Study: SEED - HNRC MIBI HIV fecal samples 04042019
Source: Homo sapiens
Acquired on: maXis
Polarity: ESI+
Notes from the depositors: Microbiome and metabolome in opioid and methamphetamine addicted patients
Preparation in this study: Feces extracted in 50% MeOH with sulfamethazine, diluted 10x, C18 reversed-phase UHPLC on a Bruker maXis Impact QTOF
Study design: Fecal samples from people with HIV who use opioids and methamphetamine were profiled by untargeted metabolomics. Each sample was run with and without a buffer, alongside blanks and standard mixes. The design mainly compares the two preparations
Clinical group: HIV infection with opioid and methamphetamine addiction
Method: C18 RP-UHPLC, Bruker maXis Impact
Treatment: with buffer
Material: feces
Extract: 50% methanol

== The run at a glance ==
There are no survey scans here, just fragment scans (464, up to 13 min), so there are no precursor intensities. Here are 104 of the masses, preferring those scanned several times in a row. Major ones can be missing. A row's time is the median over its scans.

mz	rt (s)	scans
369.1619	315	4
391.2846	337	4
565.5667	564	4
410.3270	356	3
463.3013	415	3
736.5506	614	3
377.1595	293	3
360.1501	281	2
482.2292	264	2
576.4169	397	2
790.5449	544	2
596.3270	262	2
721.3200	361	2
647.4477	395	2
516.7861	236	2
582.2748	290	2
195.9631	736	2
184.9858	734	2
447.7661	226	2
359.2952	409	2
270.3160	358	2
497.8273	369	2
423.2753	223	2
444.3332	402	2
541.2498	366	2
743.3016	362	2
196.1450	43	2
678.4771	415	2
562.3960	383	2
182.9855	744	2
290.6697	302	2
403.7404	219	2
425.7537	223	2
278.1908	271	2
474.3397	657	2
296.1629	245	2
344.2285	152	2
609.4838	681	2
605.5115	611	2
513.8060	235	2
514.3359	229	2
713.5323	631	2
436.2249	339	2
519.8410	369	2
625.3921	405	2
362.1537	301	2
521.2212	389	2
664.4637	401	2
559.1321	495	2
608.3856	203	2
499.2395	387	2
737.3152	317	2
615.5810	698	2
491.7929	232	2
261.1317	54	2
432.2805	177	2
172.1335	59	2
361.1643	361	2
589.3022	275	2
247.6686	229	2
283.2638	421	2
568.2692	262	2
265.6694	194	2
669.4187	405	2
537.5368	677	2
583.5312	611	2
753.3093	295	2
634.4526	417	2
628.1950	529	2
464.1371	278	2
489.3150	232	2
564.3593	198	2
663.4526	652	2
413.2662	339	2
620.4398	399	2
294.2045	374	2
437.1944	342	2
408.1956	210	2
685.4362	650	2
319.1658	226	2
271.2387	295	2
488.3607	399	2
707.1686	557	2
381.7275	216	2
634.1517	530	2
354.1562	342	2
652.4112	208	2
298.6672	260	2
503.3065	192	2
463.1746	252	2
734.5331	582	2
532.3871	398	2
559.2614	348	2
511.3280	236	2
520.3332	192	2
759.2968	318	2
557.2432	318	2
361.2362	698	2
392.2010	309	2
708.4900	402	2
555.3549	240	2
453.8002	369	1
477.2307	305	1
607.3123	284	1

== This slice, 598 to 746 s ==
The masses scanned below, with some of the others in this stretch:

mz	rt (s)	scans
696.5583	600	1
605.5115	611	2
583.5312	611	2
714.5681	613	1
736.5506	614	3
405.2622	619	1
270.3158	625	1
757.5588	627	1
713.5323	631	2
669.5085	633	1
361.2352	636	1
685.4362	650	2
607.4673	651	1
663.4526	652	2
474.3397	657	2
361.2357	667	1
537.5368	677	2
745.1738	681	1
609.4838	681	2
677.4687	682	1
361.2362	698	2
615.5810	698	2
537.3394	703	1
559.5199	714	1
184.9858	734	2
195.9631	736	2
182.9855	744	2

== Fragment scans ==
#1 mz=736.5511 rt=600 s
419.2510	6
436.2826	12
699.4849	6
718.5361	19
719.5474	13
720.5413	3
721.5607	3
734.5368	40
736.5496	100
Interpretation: Best ion formula, uncertain: C44H75NNaO6+.

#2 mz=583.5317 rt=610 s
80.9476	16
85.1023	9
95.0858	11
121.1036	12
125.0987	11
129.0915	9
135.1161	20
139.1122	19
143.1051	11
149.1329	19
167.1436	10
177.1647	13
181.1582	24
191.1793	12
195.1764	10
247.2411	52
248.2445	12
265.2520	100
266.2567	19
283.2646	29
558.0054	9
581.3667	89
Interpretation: [M+H]+ of C36H70O5; a weak lead is 12-(7-hydroxyoctadecanoyloxy)octadecanoic acid, CCCCCCCCCCCC(O)CCCCCC(=O)OC(CCCCCC)CCCCCCCCCCC(=O)O or something close to it. (p = 0.51). Likely class: Fatty Acyls.
Annotated peaks: 85.1023 C6H13+ | 95.0858 C7H11+ | 129.0915 C7H13O2+ | 135.1161 C10H15+ | 139.1122 C9H15O+ | 149.1329 C11H17+ | 167.1436 C11H19O+ | 177.1647 C13H21+ | 181.1582 C12H21O+ | 191.1793 C14H23+ | 265.2520 C18H33O+ | 283.2646 C18H35O2+

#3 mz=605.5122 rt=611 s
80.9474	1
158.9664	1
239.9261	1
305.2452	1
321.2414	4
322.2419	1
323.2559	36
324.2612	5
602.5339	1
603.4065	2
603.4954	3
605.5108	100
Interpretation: Comes out with scan 2, and the two masses fit one molecule, C36H70O5, as [M+H]+ there and [M+Na]+ here. That would make the ion C36H70NaO5+.
Annotated peaks: 321.2414 C18H34NaO3+ | 323.2559 C18H36NaO3+ | 605.5108 C36H70NaO5+ (precursor)

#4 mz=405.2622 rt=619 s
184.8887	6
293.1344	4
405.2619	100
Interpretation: Best ion formula, uncertain: C22H38NaO5+. Another ion of the same compound would help confirm this.

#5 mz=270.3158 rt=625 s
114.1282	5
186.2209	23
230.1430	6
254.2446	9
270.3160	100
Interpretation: The ion is C18H40N+. This scan alone may not settle the call.

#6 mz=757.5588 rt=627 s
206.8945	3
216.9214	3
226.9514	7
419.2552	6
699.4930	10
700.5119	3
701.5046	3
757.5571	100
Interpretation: Best ion formula, uncertain: C44H78NaO8+. Another ion of the same compound would help confirm this.

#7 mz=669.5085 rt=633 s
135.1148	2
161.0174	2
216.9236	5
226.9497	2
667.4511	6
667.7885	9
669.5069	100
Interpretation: Likely inorganic or metal-containing ion. This scan alone may not settle the call. (p = 0.71)

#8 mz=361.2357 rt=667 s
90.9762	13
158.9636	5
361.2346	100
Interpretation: Best ion formula, uncertain: C20H34NaO4+. This scan alone may not settle the call.

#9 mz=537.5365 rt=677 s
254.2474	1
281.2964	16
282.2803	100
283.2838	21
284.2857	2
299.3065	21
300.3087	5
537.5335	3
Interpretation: [M+H]+ of C34H68N2O2; a weak lead is N-[2-(hexadecanoylamino)ethyl]hexadecanamide, CCCCCCCCCCCCCCCC(=O)NCCNC(=O)CCCCCCCCCCCCCCC or something close to it. (p = 0.68). Likely class: Fatty Acyls.
Annotated peaks: 281.2964 C18H37N2+ | 282.2803 C18H36NO+ | 299.3065 C18H39N2O+ | 537.5335 C34H69N2O2+ (precursor)

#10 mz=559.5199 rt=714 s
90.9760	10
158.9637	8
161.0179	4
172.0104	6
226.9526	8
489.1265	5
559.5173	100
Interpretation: Likely inorganic or metal-containing ion. This scan alone may not settle the call. (p = 0.77)

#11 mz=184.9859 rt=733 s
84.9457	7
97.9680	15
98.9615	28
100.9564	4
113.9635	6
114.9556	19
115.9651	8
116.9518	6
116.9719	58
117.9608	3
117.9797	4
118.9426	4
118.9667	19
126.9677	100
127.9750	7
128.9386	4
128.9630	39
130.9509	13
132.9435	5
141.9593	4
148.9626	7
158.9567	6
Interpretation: Likely inorganic or metal-containing ion. (p = 0.80)

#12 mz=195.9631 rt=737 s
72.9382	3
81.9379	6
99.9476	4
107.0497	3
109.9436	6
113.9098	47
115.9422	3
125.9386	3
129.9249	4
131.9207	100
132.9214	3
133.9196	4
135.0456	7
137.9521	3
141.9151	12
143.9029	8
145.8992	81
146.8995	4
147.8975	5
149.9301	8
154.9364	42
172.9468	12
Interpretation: Likely inorganic or metal-containing ion. (p = 0.80)

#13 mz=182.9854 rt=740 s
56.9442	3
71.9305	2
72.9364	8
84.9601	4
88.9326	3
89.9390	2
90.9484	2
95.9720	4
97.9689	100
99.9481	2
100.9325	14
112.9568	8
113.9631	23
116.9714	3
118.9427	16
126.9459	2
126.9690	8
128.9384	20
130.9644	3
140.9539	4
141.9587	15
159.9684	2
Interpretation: Likely inorganic or metal-containing ion. (p = 0.80)

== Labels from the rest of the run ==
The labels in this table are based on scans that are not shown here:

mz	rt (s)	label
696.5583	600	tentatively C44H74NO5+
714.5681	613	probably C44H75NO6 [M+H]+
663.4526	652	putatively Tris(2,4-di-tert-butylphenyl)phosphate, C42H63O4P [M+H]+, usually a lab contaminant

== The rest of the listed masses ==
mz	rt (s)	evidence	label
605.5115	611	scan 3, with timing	probably [M+Na]+ of the molecule that gives 583.5312 (C36H70O5)
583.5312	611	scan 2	tentatively 12-(7-hydroxyoctadecanoyloxy)octadecanoic acid or an isomer, C36H70O5 [M+H]+
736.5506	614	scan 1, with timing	probably [M+Na]+ of the molecule that gives 714.5681 (C44H75NO6)
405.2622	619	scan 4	tentatively C22H38NaO5+
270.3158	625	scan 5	probably C18H40N+
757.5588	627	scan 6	tentatively C44H78NaO8+
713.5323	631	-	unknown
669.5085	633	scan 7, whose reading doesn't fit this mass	unknown
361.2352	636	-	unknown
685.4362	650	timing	probably [M+Na]+ of the molecule that gives 663.4526 (putatively Tris(2,4-di-tert-butylphenyl)phosphate), usually a lab contaminant
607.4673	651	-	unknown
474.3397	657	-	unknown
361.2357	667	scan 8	tentatively C20H34NaO4+
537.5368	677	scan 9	tentatively N-[2-(hexadecanoylamino)ethyl]hexadecanamide or an isomer, C34H68N2O2 [M+H]+, usually a lab contaminant
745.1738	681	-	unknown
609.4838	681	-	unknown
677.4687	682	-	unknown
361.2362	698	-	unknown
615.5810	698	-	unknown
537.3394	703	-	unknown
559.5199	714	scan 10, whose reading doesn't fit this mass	unknown
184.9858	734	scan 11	probably an inorganic or metal-containing ion
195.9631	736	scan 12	probably an inorganic or metal-containing ion
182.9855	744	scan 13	probably an inorganic or metal-containing ion

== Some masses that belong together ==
- At 611 s, 2 masses probably come from one molecule, tentatively 12-(7-hydroxyoctadecanoyloxy)octadecanoic acid or an isomer (C36H70O5): 583.5312 [M+H]+ and 605.5115 [M+Na]+.
- At 613 s, 2 masses probably come from one molecule, C44H75NO6: 714.5681 [M+H]+ and 736.5506 [M+Na]+.
- At 652 s, 2 masses probably come from one molecule, putatively Tris(2,4-di-tert-butylphenyl)phosphate (C42H63O4P), usually a lab contaminant: 663.4526 [M+H]+ and 685.4362 [M+Na]+.